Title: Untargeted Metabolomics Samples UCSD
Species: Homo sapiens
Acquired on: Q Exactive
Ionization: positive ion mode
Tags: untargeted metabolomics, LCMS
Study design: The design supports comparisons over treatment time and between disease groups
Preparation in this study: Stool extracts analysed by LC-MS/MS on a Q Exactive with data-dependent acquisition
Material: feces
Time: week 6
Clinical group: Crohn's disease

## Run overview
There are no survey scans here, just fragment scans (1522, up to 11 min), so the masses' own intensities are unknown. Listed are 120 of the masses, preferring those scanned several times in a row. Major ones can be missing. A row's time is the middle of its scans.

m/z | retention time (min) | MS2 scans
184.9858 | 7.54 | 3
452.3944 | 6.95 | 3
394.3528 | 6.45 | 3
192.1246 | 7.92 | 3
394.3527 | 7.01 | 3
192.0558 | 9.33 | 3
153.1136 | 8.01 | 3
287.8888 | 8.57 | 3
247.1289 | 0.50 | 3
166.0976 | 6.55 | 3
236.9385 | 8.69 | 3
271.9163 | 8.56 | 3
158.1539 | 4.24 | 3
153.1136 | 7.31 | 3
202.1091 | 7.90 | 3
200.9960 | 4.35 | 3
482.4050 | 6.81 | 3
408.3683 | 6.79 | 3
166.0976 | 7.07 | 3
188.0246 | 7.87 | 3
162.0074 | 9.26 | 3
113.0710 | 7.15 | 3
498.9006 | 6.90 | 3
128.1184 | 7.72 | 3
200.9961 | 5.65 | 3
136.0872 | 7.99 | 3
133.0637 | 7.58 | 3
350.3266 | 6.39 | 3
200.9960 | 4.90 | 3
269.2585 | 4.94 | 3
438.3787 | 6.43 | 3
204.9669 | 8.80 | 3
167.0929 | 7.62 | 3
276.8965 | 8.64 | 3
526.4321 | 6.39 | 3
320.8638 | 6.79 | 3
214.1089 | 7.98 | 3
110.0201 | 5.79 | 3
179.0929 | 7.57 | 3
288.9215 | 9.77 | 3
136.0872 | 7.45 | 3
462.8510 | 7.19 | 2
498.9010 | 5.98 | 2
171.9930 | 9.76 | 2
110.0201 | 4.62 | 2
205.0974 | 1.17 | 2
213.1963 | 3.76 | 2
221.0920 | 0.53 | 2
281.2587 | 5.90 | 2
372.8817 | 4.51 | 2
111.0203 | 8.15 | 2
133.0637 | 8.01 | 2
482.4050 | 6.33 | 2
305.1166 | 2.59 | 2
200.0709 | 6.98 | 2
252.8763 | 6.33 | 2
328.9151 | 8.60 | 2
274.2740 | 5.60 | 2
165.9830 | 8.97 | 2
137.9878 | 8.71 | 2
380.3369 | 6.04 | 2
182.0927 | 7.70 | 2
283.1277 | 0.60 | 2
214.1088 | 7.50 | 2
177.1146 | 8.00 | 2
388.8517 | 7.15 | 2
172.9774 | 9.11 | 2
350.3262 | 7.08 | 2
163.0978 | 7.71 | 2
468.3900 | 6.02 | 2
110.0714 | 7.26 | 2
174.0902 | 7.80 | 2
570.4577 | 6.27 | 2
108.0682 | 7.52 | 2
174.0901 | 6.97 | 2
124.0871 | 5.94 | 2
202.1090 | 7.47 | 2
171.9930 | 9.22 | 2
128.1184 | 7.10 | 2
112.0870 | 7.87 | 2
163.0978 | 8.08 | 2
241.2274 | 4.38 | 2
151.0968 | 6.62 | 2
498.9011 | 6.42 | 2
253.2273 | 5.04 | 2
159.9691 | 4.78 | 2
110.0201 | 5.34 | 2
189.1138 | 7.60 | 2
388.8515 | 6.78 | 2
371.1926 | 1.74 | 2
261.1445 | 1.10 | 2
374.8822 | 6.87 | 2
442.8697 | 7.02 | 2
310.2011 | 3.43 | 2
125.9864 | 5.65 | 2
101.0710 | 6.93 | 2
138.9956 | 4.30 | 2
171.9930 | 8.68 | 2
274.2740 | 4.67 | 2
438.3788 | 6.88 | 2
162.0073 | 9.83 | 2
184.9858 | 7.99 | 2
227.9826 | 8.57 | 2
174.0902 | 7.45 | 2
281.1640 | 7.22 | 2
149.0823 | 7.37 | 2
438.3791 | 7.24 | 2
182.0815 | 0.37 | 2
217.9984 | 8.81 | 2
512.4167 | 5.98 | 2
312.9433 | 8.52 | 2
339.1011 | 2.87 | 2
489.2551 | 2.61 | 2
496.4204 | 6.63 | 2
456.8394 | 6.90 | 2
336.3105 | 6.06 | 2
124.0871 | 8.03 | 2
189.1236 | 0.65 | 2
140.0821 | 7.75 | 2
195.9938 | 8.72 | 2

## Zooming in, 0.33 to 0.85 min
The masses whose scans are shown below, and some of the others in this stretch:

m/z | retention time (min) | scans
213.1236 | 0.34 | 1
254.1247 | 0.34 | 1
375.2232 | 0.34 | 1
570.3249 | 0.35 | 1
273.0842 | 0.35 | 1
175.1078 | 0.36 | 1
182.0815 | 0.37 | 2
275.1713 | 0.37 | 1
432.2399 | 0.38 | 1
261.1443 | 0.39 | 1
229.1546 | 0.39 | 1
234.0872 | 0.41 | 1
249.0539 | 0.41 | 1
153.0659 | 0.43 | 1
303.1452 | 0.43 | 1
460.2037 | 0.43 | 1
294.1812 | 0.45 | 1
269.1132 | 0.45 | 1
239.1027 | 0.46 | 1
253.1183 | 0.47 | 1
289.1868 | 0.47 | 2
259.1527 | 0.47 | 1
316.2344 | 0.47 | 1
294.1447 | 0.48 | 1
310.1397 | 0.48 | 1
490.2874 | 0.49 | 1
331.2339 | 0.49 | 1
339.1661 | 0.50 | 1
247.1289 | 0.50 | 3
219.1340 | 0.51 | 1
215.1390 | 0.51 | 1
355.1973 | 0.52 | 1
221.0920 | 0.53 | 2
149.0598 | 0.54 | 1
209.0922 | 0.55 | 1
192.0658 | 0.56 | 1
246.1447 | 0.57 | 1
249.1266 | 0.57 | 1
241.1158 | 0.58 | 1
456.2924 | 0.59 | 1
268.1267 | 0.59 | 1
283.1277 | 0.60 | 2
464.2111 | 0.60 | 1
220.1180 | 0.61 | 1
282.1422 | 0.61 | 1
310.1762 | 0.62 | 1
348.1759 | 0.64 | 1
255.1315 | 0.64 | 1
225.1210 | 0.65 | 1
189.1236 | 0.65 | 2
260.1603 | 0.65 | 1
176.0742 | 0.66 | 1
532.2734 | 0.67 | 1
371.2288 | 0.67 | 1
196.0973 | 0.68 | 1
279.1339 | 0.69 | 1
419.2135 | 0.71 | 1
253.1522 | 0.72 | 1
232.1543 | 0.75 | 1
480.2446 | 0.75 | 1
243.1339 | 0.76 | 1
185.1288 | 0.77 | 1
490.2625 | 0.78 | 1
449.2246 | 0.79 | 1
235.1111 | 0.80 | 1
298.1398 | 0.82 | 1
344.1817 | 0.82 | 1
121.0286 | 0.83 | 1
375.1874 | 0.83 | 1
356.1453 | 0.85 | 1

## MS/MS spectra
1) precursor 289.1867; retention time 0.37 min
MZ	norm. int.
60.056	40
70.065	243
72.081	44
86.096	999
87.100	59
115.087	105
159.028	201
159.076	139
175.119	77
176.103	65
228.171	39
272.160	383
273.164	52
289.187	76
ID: Ion C12H25N4O4+, likely [M+H]+ of C12H24N4O4; structure open.
Peak assignments:
289.187 C12H25N4O4+ precursor
272.160 C12H22N3O4+ (NH3 lost)
176.103 C6H14N3O3+ (C6H11NO lost)
175.119 C6H15N4O2+ (C6H10O2 lost)
159.076 C6H11N2O3+ (C6H14N2O lost)
159.028 C4H5N3O4+•
115.087 C5H11N2O+ (C7H14N2O3 lost)
86.096 C5H12N+
72.081 C4H10N+
70.065 C4H8N+

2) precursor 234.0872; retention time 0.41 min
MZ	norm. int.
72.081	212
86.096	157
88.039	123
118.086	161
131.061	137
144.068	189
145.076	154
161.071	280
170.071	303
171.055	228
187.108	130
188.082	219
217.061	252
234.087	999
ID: Ion C11H12N3O3+, likely [M+H]+ of C11H11N3O3; structure open.
Peak assignments:
234.087 C11H12N3O3+ precursor
217.061 C11H9N2O3+ (NH3 lost)
188.082 C10H10N3O+ (CH2O2 lost)
171.055 C10H7N2O+ (CH5NO2 lost)
170.071 C10H8N3+ (CH2O2 + H2O lost)
161.071 C9H9N2O+ (C2H3NO2 lost)
145.076 C9H9N2+ (C2H3NO3 lost)
144.068 C9H8N2+•
131.061 C8H7N2+ (C3H5NO3 lost)
88.039 C3H6NO2+ (C8H6N2O lost)
Candidates for C11H11N3O3 [M+H]+, with the chance of each:
26% 1-nitroso-tryptophan, NC(Cc1cn(N=O)c2ccccc12)C(=O)O
9% 2-amino-3-hydroxy-3-quinoxalin-2-ylpropanoic acid, NC(C(=O)O)C(O)c1cnc2ccccc2n1
5% 2-amino-3-(6-imino-7-oxo-1H-indol-3-yl)propanoic acid, N=C1C=Cc2c(CC(N)C(=O)O)c[nH]c2C1=O
60% not listed

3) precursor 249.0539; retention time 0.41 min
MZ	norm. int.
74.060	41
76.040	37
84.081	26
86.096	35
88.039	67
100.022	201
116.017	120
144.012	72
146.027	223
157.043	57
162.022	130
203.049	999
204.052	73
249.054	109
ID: Ion C8H13N2O5S+, likely [M+H]+ of C8H12N2O5S; structure open.
Peak assignments:
249.054 C8H13N2O5S+ precursor
203.049 C7H11N2O3S+ (CH2O2 lost)
162.022 C5H8NO3S+ (C3H5NO2 lost)
157.043 C6H9N2OS+ (C2H4O4 lost)
146.027 C5H8NO2S+ (C3H5NO3 lost)
144.012 C5H6NO2S+ (C3H7NO3 lost)
116.017 C4H6NOS+ (C4H7NO4 lost)
100.022 C4H6NS+ (C4H7NO5 lost)
88.039 C3H6NO2+ (C5H7NO3S lost)
74.060 C3H8NO+ (C5H5NO4S lost)
Candidates for C8H12N2O5S [M+H]+, with the chance of each:
17% CC1(C(=O)O)NC(C(=O)NCC(=O)O)CS1 (in silico)
3% O=C(O)CNC(=O)C1CSCC(C(=O)O)N1 (in silico)
80% not listed

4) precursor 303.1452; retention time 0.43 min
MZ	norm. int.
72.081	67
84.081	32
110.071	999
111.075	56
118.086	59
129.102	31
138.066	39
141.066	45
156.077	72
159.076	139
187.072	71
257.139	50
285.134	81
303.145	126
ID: Ion C15H19N4O3+, likely [M+H]+ of C15H18N4O3; structure open. Likely class: Carboxylic acids and derivatives.
Peak assignments:
303.145 C15H19N4O3+ precursor
285.134 C15H17N4O2+ (H2O lost)
257.139 C14H17N4O+ (CH2O2 lost)
159.076 C6H11N2O3+ (C9H8N2 lost)
156.077 C6H10N3O2+ (C9H9NO lost)
141.066 C6H9N2O2+ (C9H10N2O lost)
118.086 C5H12NO2+ (C10H7N3O lost)
110.071 C5H8N3+ (C10H11NO3 lost)
72.081 C4H10N+
Candidates for C15H18N4O3 [M+H]+, with the chance of each:
47% Histidinyl-Phenylalanine, NC(Cc1cnc[nH]1)C(=O)NC(Cc1ccccc1)C(=O)O
53% not listed

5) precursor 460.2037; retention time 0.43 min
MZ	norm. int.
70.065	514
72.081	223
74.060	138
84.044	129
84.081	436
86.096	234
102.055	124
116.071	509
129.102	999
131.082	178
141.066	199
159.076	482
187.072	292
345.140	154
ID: Ion C18H30N5O9+, likely [M+H]+ of C18H29N5O9; structure open. Likely class: Polypeptides.
Peak assignments:
345.140 C13H21N4O7+ (C5H9NO2 lost)
187.072 C7H11N2O4+
159.076 C6H11N2O3+
141.066 C6H9N2O2+
131.082 C5H11N2O2+
129.102 C6H13N2O+
116.071 C5H10NO2+
102.055 C4H8NO2+
86.096 C5H12N+
84.081 C5H10N+
84.044 C4H6NO+
74.060 C3H8NO+
72.081 C4H10N+
70.065 C4H8N+
Candidates for C18H29N5O9 [M+H]+, with the chance of each:
12% CC(O)C(NC(=O)CNC(=O)C(CCC(=O)O)NC(=O)CN)C(=O)N1CCCC1C(=O)O (in silico)
88% not listed

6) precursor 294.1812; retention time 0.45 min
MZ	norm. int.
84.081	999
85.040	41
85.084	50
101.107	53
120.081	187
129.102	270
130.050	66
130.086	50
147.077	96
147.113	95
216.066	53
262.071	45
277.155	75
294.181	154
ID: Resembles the [M+H]+ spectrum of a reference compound (NCCCCC(NC(=O)Cc1ccccc1)C(=O)O, m/z 265.1547); the precursor differs by +CH3N. 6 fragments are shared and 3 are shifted. So [M+H]+ of C15H23N3O3. The formula is firmer than the structure.
Peak assignments:
294.181 C15H24N3O3+ precursor
277.155 C15H21N2O3+ (NH3 lost)
147.113 C6H15N2O2+ (C9H9NO lost)
130.086 C6H12NO2+ (C9H12N2O lost)
129.102 C6H13N2O+ (C9H11NO2 lost)
120.081 C8H10N+ (C7H14N2O3 lost)
101.107 C5H13N2+ (C10H11NO3 lost)
84.081 C5H10N+

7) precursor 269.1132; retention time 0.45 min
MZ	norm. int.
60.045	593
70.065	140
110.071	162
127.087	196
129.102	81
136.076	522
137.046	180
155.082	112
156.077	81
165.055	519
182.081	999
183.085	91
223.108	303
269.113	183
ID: Tentative: Ser-Tyr (C12H16N2O5, [M+H]+), NC(CO)C(=O)NC(Cc1ccc(O)cc1)C(=O)O, or a close isomer.
Peak assignments:
269.113 C12H17N2O5+ precursor
223.108 C11H15N2O3+ (CH2O2 lost)
182.081 C9H12NO3+ (C3H5NO2 lost)
165.055 C9H9O3+ (C3H8N2O2 lost)
136.076 C8H10NO+ (C4H7NO4 lost)
60.045 C2H6NO+

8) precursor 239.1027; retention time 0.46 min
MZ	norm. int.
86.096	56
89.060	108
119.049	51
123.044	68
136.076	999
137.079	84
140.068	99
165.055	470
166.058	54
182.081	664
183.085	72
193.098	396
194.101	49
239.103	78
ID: Putatively Gly-Tyr (C11H14N2O4, [M+H]+): NCC(=O)NC(Cc1ccc(O)cc1)C(=O)O Isomers are not excluded.
Peak assignments:
239.103 C11H15N2O4+ precursor
193.098 C10H13N2O2+ (CH2O2 lost)
182.081 C9H12NO3+ (C2H3NO lost)
165.055 C9H9O3+ (C2H6N2O lost)
136.076 C8H10NO+ tyrosine immonium
123.044 C7H7O2+ (C4H8N2O2 lost)
119.049 C8H7O+ (C3H8N2O3 lost)
86.096 C5H12N+ (C6H3NO4 lost)

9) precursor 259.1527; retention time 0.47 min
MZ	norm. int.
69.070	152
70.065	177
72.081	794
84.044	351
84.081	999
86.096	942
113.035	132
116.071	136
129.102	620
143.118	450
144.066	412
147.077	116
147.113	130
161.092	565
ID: Fragments with one fitting formula: 143.118 C7H15N2O+, 129.102 C6H13N2O+, 86.096 C5H12N+, 84.081 C5H10N+, 84.044 C4H6NO+, 72.081 C4H10N+, 70.065 C4H8N+, 69.070 C5H9+. No confident formula. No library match.

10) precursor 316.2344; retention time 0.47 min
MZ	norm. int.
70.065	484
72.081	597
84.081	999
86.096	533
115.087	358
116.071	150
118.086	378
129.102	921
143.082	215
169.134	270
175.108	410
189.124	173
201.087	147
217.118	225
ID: Fragments with one fitting formula: 169.134 C9H17N2O+, 143.082 C6H11N2O2+, 129.102 C6H13N2O+, 116.071 C5H10NO2+, 115.087 C5H11N2O+, 86.096 C5H12N+, 84.081 C5H10N+, 72.081 C4H10N+, 70.065 C4H8N+. Candidate ion formulas, none certain: C14H30N5O3+, score 0.31. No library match.

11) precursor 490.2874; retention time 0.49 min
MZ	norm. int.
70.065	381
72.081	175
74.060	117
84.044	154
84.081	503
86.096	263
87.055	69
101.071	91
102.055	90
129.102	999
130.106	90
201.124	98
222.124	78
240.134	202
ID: Ion C21H40N5O8+, likely [M+H]+ of C21H39N5O8; structure open.
Peak assignments:
240.134 C11H18N3O3+
222.124 C11H16N3O2+
201.124 C9H17N2O3+
129.102 C6H13N2O+
102.055 C4H8NO2+
101.071 C4H9N2O+
87.055 C3H7N2O+
86.096 C5H12N+
84.081 C5H10N+
84.044 C4H6NO+
74.060 C3H8NO+
72.081 C4H10N+
70.065 C4H8N+

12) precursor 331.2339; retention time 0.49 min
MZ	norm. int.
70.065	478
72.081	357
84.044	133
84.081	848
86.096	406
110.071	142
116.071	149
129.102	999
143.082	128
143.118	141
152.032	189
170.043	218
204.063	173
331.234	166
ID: Tentative composition C15H31N4O4+.
Peak assignments:
331.234 C15H31N4O4+ precursor
143.118 C7H15N2O+ (C8H16N2O3 lost)
143.082 C6H11N2O2+ (C9H20N2O2 lost)
129.102 C6H13N2O+
116.071 C5H10NO2+
110.071 C5H8N3+
86.096 C5H12N+
84.081 C5H10N+
84.044 C4H6NO+
72.081 C4H10N+
70.065 C4H8N+

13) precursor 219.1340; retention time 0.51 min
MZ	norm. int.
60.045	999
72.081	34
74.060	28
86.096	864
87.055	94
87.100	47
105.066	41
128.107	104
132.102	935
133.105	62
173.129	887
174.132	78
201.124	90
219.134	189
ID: [M+H]+, C9H18N2O4, CC(C)CC(NC(=O)C(N)CO)C(=O)O, Serylleucine [level 2] No standard was run, so an isomer is possible.
Peak assignments:
219.134 C9H19N2O4+ precursor
201.124 C9H17N2O3+ (H2O lost)
173.129 C8H17N2O2+ (CH2O2 lost)
132.102 C6H14NO2+ (C3H5NO2 lost)
128.107 C7H14NO+ (C2H5NO3 lost)
105.066 C3H9N2O2+ (C6H10O2 lost)
87.055 C3H7N2O+ (C6H12O3 lost)
86.096 C5H12N+ (C4H7NO4 lost)
74.060 C3H8NO+ (C6H11NO3 lost)
72.081 C4H10N+ (C5H9NO4 lost)
60.045 C2H6NO+ (C7H13NO3 lost)

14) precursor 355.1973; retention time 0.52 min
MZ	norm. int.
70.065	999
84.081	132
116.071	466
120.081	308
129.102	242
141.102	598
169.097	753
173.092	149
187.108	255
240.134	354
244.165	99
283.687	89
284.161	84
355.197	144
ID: Likely CC(N)C(=O)N1CCCC1C(=O)NC(C)C(=O)N1CCCC1C(=O)O or a close isomer (C16H26N4O5, [M+H]+).
Peak assignments:
355.197 C16H27N4O5+ precursor
284.161 C13H22N3O4+ (C3H5NO lost)
244.165 C11H22N3O3+ (C5H5NO2 lost)
240.134 C11H18N3O3+ (C5H9NO2 lost)
187.108 C8H15N2O3+ (C8H12N2O2 lost)
173.092 C7H13N2O3+ (C9H14N2O2 lost)
169.097 C8H13N2O2+ (C8H14N2O3 lost)
141.102 C7H13N2O+
129.102 C6H13N2O+
120.081 C8H10N+
116.071 C5H10NO2+
84.081 C5H10N+
70.065 C4H8N+

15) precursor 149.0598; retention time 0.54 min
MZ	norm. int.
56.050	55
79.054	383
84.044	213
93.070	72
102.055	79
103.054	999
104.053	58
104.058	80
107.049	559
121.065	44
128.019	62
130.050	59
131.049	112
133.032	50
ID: Ion C9H9O2+, likely [M+H]+ of C9H8O2; structure open.
Peak assignments:
131.049 C9H7O+ (H2O lost)
121.065 C8H9O+ (CO lost)
107.049 C7H7O+ (C2H2O lost)
103.054 C8H7+ (CH2O2 lost)
93.070 C7H9+ (C2O2 lost)
79.054 C6H7+ (C3H2O2 lost)

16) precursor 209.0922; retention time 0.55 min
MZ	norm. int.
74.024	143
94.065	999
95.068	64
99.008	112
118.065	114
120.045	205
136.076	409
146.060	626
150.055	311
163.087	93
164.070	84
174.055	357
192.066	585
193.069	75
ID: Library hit: Kynurenine; C10H12N2O3; [M+H]+; Nc1ccccc1C(=O)CC(N)C(=O)O.
Peak assignments:
192.066 C10H10NO3+ (NH3 lost)
174.055 C10H8NO2+ (H2O + NH3 lost)
164.070 C9H10NO2+ (CH3NO lost)
163.087 C9H11N2O+ (CH2O2 lost)
150.055 C8H8NO2+ (C2H5NO lost)
146.060 C9H8NO+ (CH5NO2 lost)
136.076 C8H10NO+ (C2H3NO2 lost)
120.045 C7H6NO+ (C3H7NO2 lost)
118.065 C8H8N+ (C2H5NO3 lost)
99.008 C4H3O3+ (C6H10N2 lost)
94.065 C6H8N+ (C4H5NO3 lost)
74.024 C2H4NO2+ (C8H9NO lost)

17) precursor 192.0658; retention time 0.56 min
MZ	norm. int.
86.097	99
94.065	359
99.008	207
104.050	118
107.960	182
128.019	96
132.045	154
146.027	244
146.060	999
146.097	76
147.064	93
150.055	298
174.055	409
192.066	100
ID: Comes out with scan 16, and together they fit one molecule, C10H12N2O3, as [M+H]+ there and [M+H-NH3]+ here. So this ion is probably C10H10NO3+.
Peak assignments:
192.066 C10H10NO3+ precursor
174.055 C10H8NO2+ (H2O lost)
150.055 C8H8NO2+ (C2H2O lost)
146.060 C9H8NO+ (CH2O2 lost)
132.045 C8H6NO+ (C2H4O2 lost)
104.050 C7H6N+ (C3H4O3 lost)
99.008 C4H3O3+ (C6H7N lost)
94.065 C6H8N+ (C4H2O3 lost)

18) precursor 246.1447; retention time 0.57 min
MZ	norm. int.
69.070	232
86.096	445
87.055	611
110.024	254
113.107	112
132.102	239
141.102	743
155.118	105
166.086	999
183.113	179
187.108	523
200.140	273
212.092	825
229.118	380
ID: Ion C10H20N3O4+, likely [M+H]+ of C10H19N3O4; structure open.
Peak assignments:
229.118 C10H17N2O4+ (NH3 lost)
200.140 C9H18N3O2+ (CH2O2 lost)
187.108 C8H15N2O3+ (C2H5NO lost)
183.113 C9H15N2O2+ (CH5NO2 lost)
166.086 C9H12NO2+
155.118 C8H15N2O+ (C2H5NO3 lost)
141.102 C7H13N2O+ (C3H7NO3 lost)
132.102 C6H14NO2+ (C4H6N2O2 lost)
113.107 C6H13N2+ (C4H7NO4 lost)
110.024 C5H4NO2+
87.055 C3H7N2O+ (C7H13NO3 lost)
86.096 C5H12N+ (C5H8N2O4 lost)
69.070 C5H9+ (C5H11N3O4 lost)
Candidates for C10H19N3O4 [M+H]+, with the chance of each:
18% Asparaginyl-Isoleucine, CCC(C)C(NC(=O)C(N)CC(N)=O)C(=O)O
4% Asn-Leu, CC(C)CC(NC(=O)C(N)CC(N)=O)C(=O)O
78% not listed

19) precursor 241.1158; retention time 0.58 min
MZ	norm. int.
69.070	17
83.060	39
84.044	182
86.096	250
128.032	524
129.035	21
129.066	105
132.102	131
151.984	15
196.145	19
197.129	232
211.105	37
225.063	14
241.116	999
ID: Comes out with scan 13, and together they fit one molecule, C9H18N2O4, as [M+H]+ there and [M+Na]+ here. That would make the ion C9H18N2NaO4+.
Peak assignments:
241.116 C9H18N2NaO4+ precursor
211.105 C8H16N2NaO3+ (CH2O lost)
132.102 C6H14NO2+ (C3H4NNaO2 lost)
129.066 C5H9N2O2+ (C4H9NaO2 lost)
128.032 C3H7NNaO3+ (C6H11NO lost)
86.096 C5H12N+ (C4H6NNaO4 lost)
84.044 C4H6NO+ (C5H12NNaO3 lost)
83.060 C4H7N2+ (C5H11NaO4 lost)

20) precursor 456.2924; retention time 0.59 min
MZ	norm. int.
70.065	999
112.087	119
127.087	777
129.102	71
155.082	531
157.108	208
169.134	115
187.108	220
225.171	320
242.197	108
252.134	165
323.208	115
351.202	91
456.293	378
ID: Ion C20H38N7O5+, likely [M+H]+ of C20H37N7O5; structure open.
Peak assignments:
456.293 C20H38N7O5+ precursor
351.202 C17H27N4O4+ (C3H11N3O lost)
323.208 C16H27N4O3+ (C4H11N3O2 lost)
252.134 C12H18N3O3+
242.197 C11H24N5O+
225.171 C11H21N4O+
187.108 C8H15N2O3+
169.134 C9H17N2O+
157.108 C6H13N4O+
155.082 C7H11N2O2+
129.102 C6H13N2O+
127.087 C6H11N2O+
112.087 C5H10N3+
70.065 C4H8N+
Candidates for C20H37N7O5 [M+H]+, with the chance of each:
10% CCC(C)C(NC(=O)C(N)CCCNC(=N)N)C(=O)N1CCCC1C(=O)NC(C)C(=O)O (in silico)
3% CC(C)CC(NC(=O)C(N)CCCNC(=N)N)C(=O)N1CCCC1C(=O)NC(C)C(=O)O (in silico)
87% not listed

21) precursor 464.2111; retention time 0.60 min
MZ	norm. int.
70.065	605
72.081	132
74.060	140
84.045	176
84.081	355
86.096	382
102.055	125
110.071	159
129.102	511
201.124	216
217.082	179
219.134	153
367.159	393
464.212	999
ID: Fragments with one fitting formula: 129.102 C6H13N2O+, 110.071 C5H8N3+, 102.055 C4H8NO2+, 86.096 C5H12N+, 84.081 C5H10N+, 84.045 C4H6NO+, 74.060 C3H8NO+, 72.081 C4H10N+, 70.065 C4H8N+. No confident formula. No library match.

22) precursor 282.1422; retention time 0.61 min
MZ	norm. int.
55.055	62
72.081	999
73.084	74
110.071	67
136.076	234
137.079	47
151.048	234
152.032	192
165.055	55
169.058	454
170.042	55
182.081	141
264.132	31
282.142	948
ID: Tentative composition C11H21N3NaO4+.
Peak assignments:
282.142 C11H21N3NaO4+ precursor
182.081 C9H12NO3+
170.042 C5H9NNaO4+ (C6H12N2 lost)
169.058 C5H10N2NaO3+ (C6H11NO lost)
165.055 C9H9O3+
152.032 C5H7NNaO3+ (C6H14N2O lost)
151.048 C5H8N2NaO2+ (C6H13NO2 lost)
136.076 C8H10NO+
110.071 C5H8N3+ (C6H13NaO4 lost)
72.081 C4H10N+
55.055 C4H7+

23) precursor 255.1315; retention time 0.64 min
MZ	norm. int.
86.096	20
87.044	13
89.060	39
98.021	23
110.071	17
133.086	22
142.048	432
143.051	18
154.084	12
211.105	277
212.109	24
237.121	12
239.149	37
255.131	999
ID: Ion C10H20N2NaO4+, likely [M+Na]+ of C10H20N2O4; structure open.
Peak assignments:
255.131 C10H20N2NaO4+ precursor
211.105 C8H16N2NaO3+ (C2H4O lost)
142.048 C4H9NNaO3+ (C6H11NO lost)
133.086 C6H13O3+ (C4H7N2NaO lost)
98.021 C2H5NNaO2+ (C8H15NO2 lost)
89.060 C4H9O2+ (C6H11N2NaO2 lost)
86.096 C5H12N+ (C5H8NNaO4 lost)
Candidates for C10H20N2O4 [M+Na]+, with the chance of each:
14% Thr-Ile, CCC(C)C(NC(=O)C(N)C(C)O)C(=O)O
7% Threonylleucine, CC(C)CC(NC(=O)C(N)C(C)O)C(=O)O
79% not listed

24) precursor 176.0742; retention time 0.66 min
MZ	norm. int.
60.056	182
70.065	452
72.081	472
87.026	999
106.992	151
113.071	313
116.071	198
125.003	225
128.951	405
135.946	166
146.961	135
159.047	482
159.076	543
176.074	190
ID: Ion C7H14NO2S+, likely [M+H]+ of C7H13NO2S; structure open.
Peak assignments:
176.074 C7H14NO2S+ precursor
159.047 C7H11O2S+ (NH3 lost)
116.071 C5H10NO2+ (C2H4S lost)
87.026 C4H7S+ (C3H7NO2 lost)
72.081 C4H10N+ (C3H4O2S lost)
70.065 C4H8N+ (C3H6O2S lost)
Candidates for C7H13NO2S [M+H]+, with the chance of each:
31% 5,6-dimethylthiomorpholine-3-carboxylic acid, CC1NC(C(=O)O)CSC1C
7% 2-propan-2-yl-1,3-thiazolidine-4-carboxylic acid, CC(C)C1NC(C(=O)O)CS1
6% 2-propyl-1,3-thiazolidine-4-carboxylic acid, CCCC1NC(C(=O)O)CS1
56% not listed

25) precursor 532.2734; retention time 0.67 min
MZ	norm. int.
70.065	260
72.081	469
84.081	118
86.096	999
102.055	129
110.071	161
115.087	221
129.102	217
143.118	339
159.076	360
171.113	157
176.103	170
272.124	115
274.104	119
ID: Ion C21H38N7O9+, likely [M+H]+ of C21H37N7O9; structure open. A better scan would help confirm this.
Peak assignments:
274.104 C10H16N3O6+
272.124 C11H18N3O5+
176.103 C6H14N3O3+
171.113 C8H15N2O2+
159.076 C6H11N2O3+
143.118 C7H15N2O+
129.102 C6H13N2O+
115.087 C5H11N2O+
110.071 C5H8N3+
102.055 C4H8NO2+
86.096 C5H12N+
84.081 C5H10N+
72.081 C4H10N+
70.065 C4H8N+

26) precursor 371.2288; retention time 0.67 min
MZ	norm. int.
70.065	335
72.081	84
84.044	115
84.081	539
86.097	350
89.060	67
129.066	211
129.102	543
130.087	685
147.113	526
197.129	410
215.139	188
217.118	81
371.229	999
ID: Ion formula C17H31N4O5+; adduct and structure open.
Peak assignments:
371.229 C17H31N4O5+ precursor
217.118 C9H17N2O4+ (C8H14N2O lost)
215.139 C10H19N2O3+ (C7H12N2O2 lost)
197.129 C10H17N2O2+ (C7H14N2O3 lost)
147.113 C6H15N2O2+
130.087 C6H12NO2+
129.102 C6H13N2O+
129.066 C5H9N2O2+
86.097 C5H12N+
84.081 C5H10N+
84.044 C4H6NO+
72.081 C4H10N+
70.065 C4H8N+
Candidates, with the chance of each:
21% Pyroglutamylisoleucyllysine, CCC(C)C(NC(=O)C1CCC(=O)N1)C(=O)NC(CCCCN)C(=O)O as [M+H]+
7% PyroGlu-Leu-Lys, CC(C)CC(NC(=O)C1CCC(=O)N1)C(=O)NC(CCCCN)C(=O)O as [M+H]+
4% glutamylisoleucyllysine, CCC(C)C(NC(=O)C(N)CCC(=O)O)C(=O)NC(CCCCN)C(=O)O as [M+H-H2O]+
4% glutamylleucyllysine, CC(C)CC(NC(=O)C(N)CCC(=O)O)C(=O)NC(CCCCN)C(=O)O as [M+H-H2O]+
64% not listed

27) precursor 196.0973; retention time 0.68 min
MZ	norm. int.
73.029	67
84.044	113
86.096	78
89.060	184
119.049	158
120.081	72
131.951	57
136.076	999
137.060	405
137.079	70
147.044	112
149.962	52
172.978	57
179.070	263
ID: Level 3: C10H13NO3 | [M+H]+ | Tyrosine methyl ester or isomer | COC(=O)C(N)Cc1ccc(O)cc1.
Peak assignments:
179.070 C10H11O3+ (NH3 lost)
147.044 C9H7O2+
137.060 C8H9O2+ (C2H5NO lost)
136.076 C8H10NO+ (C2H4O2 lost)
119.049 C8H7O+ (C2H7NO2 lost)

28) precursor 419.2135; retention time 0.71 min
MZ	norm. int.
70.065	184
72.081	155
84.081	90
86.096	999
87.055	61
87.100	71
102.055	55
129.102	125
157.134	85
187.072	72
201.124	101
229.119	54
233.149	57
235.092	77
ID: Ion C17H31N4O8+, likely [M+H]+ of C17H30N4O8; structure open.
Peak assignments:
235.092 C8H15N2O6+ (C9H16N2O2 lost)
233.149 C10H21N2O4+ (C7H10N2O4 lost)
229.119 C10H17N2O4+ (C7H14N2O4 lost)
201.124 C9H17N2O3+
187.072 C7H11N2O4+
157.134 C8H17N2O+
129.102 C6H13N2O+
102.055 C4H8NO2+
87.055 C3H7N2O+
86.096 C5H12N+
84.081 C5H10N+
72.081 C4H10N+
70.065 C4H8N+

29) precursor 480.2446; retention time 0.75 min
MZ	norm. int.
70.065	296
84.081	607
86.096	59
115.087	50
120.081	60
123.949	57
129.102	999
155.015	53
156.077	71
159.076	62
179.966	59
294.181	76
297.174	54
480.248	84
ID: Ion C22H34N5O7+, likely [M+H]+ of C22H33N5O7; structure open. Likely class: Polypeptides.
Peak assignments:
480.248 C22H34N5O7+ precursor
294.181 C15H24N3O3+ (C7H10N2O4 lost)
159.076 C6H11N2O3+
156.077 C6H10N3O2+
129.102 C6H13N2O+
120.081 C8H10N+
115.087 C5H11N2O+
86.096 C5H12N+
84.081 C5H10N+
70.065 C4H8N+
Candidates for C22H33N5O7 [M+H]+, with the chance of each:
18% NCCCCC(NC(=O)CNC(=O)C(N)Cc1ccccc1)C(=O)NC(CCC(=O)O)C(=O)O (in silico)
82% not listed

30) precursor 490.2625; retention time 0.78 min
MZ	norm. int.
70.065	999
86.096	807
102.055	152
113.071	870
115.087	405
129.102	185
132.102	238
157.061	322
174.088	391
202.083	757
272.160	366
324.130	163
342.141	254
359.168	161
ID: Fragments with one fitting formula: 174.088 C6H12N3O3+, 157.061 C6H9N2O3+, 132.102 C6H14NO2+, 129.102 C6H13N2O+, 115.087 C5H11N2O+, 113.071 C5H9N2O+, 102.055 C4H8NO2+, 86.096 C5H12N+, 70.065 C4H8N+. No confident formula. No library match.

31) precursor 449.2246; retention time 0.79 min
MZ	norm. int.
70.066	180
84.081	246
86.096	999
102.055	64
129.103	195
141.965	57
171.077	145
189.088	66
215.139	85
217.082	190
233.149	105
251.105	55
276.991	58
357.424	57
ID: Ion C18H33N4O9+, likely [M+H]+ of C18H32N4O9; structure open.
Peak assignments:
233.149 C10H21N2O4+
217.082 C8H13N2O5+
215.139 C10H19N2O3+
189.088 C7H13N2O4+
171.077 C7H11N2O3+
129.103 C6H13N2O+
102.055 C4H8NO2+
86.096 C5H12N+
84.081 C5H10N+
70.066 C4H8N+

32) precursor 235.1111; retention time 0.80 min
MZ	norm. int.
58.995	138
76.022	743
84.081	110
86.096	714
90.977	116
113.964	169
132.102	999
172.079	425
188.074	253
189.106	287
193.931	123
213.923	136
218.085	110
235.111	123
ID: Ion C9H19N2O3S+, likely [M+H]+ of C9H18N2O3S; structure open. Likely class: Carboxylic acids and derivatives.
Peak assignments:
235.111 C9H19N2O3S+ precursor
218.085 C9H16NO3S+ (NH3 lost)
189.106 C8H17N2OS+ (CH2O2 lost)
188.074 C8H14NO2S+ (CH5NO lost)
172.079 C8H14NOS+ (CH5NO2 lost)
132.102 C6H14NO2+ (C3H5NOS lost)
113.964 C3NO2S+
86.096 C5H12N+ (C4H7NO3S lost)
84.081 C5H10N+ (C4H9NO3S lost)
76.022 C2H6NS+ (C7H13NO3 lost)
58.995 C2H3S+ (C7H16N2O3 lost)
Candidates for C9H18N2O3S [M+H]+, with the chance of each:
50% Cys-Leu, CC(C)CC(NC(=O)C(N)CS)C(=O)O
3% Cysteinyl-Isoleucine, CCC(C)C(NC(=O)C(N)CS)C(=O)O
47% not listed

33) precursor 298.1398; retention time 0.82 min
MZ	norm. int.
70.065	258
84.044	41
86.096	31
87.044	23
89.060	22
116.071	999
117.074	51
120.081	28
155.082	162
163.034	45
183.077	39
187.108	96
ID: Ion C13H20N3O5+, likely [M+H]+ of C13H19N3O5; structure open.
Peak assignments:
187.108 C8H15N2O3+ (C5H5NO2 lost)
163.034 C4H7N2O5+ (C9H13N lost)
155.082 C7H11N2O2+ (C6H9NO3 lost)
116.071 C5H10NO2+ (C8H10N2O3 lost)
84.044 C4H6NO+
70.065 C4H8N+
Candidates for C13H19N3O5 [M+H]+, with the chance of each:
22% CC(NC(=O)C1CCC(=O)N1)C(=O)N1CCCC1C(=O)O (in silico)
78% not listed

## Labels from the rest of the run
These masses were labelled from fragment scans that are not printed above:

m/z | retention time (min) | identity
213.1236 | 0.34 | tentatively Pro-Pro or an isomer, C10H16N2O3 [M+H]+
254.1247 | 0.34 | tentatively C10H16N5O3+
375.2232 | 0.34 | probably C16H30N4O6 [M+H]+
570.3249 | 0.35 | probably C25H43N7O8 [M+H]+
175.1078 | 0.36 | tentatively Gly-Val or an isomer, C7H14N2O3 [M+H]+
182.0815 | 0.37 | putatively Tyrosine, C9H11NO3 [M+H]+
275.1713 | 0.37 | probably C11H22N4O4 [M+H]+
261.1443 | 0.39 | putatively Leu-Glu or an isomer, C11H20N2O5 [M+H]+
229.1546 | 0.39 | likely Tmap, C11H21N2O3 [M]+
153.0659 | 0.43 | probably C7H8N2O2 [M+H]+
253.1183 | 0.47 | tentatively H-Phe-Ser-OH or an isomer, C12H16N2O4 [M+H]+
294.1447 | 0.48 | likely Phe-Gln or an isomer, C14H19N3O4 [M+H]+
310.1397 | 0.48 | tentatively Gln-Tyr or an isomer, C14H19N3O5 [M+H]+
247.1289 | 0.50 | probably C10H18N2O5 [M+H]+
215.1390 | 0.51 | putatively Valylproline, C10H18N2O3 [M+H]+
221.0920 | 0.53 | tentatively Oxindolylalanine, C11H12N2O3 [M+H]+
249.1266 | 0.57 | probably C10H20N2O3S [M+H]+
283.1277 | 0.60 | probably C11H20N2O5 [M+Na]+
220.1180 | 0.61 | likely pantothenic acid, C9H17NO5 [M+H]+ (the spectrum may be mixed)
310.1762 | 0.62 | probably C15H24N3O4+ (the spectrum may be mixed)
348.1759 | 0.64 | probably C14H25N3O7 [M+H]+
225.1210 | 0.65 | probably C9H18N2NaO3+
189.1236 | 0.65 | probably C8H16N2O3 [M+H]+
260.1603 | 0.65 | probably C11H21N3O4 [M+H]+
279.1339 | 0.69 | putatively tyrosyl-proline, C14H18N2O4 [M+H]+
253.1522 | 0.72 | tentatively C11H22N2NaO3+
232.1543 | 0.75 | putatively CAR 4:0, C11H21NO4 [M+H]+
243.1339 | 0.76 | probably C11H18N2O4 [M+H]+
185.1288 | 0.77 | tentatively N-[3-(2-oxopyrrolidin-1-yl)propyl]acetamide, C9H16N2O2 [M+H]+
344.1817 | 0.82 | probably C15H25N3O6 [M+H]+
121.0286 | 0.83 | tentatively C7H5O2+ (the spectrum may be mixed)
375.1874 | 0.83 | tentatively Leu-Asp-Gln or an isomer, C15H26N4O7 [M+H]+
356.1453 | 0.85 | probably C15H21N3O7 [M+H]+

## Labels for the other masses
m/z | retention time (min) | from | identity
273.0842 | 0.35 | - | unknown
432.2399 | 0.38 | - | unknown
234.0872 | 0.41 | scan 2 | probably C11H11N3O3 [M+H]+
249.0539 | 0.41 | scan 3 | probably C8H12N2O5S [M+H]+
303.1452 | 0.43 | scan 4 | probably C15H18N4O3 [M+H]+
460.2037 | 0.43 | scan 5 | probably C18H29N5O9 [M+H]+
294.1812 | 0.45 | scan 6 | probably C15H23N3O3 [M+H]+
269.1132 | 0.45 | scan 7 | tentatively Ser-Tyr or an isomer, C12H16N2O5 [M+H]+
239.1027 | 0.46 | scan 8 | putatively Gly-Tyr, C11H14N2O4 [M+H]+
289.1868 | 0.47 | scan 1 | probably C12H24N4O4 [M+H]+
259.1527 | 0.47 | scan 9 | unknown
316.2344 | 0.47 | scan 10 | unknown
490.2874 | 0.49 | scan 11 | probably C21H39N5O8 [M+H]+
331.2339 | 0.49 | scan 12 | tentatively C15H31N4O4+
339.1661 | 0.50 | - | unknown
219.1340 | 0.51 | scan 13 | putatively Serylleucine or an isomer, C9H18N2O4 [M+H]+
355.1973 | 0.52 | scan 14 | likely CC(N)C(=O)N1CCCC1C(=O)NC(C)C(=O)N1CCCC1C(=O)O or an isomer, C16H26N4O5 [M+H]+
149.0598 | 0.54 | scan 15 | probably C9H8O2 [M+H]+
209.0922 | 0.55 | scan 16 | putatively Kynurenine, C10H12N2O3 [M+H]+
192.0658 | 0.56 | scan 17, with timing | probably [M+H-NH3]+ of the molecule that gives 209.0922 (putatively Kynurenine)
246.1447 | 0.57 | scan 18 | probably C10H19N3O4 [M+H]+
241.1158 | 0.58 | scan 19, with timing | probably [M+Na]+ of the molecule that gives 219.1340 (putatively Serylleucine or an isomer)
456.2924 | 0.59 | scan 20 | probably C20H37N7O5 [M+H]+
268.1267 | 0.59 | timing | probably [M+Na]+ of the molecule that gives 246.1447 (C10H19N3O4)
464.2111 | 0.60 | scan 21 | unknown
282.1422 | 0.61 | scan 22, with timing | probably [M+Na]+ of the molecule that gives 260.1603 (C11H21N3O4)
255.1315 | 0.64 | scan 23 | probably C10H20N2O4 [M+Na]+
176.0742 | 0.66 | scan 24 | probably C7H13NO2S [M+H]+
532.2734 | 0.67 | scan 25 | probably C21H37N7O9 [M+H]+
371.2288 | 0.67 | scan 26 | C17H31N4O5+
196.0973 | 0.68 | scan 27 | tentatively Tyrosine methyl ester or an isomer, C10H13NO3 [M+H]+
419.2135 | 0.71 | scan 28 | probably C17H30N4O8 [M+H]+
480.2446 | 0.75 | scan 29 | probably C22H33N5O7 [M+H]+
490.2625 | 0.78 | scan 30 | unknown
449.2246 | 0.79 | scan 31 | probably C18H32N4O9 [M+H]+
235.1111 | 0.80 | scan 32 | probably C9H18N2O3S [M+H]+
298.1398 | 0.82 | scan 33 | probably C13H19N3O5 [M+H]+

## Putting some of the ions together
- At 0.51 min, 2 masses probably come from one molecule, putatively Serylleucine or an isomer (C9H18N2O4): 219.1340 [M+H]+ and 241.1158 [M+Na]+.
- At 0.55 min, 2 masses probably come from one molecule, putatively Kynurenine (C10H12N2O3): 209.0922 [M+H]+ and 192.0658 [M+H-NH3]+.
- At 0.57 min, 2 masses probably come from one molecule, C10H19N3O4: 246.1447 [M+H]+ and 268.1267 [M+Na]+.
- At 0.65 min, 2 masses probably come from one molecule, C11H21N3O4: 260.1603 [M+H]+ and 282.1422 [M+Na]+.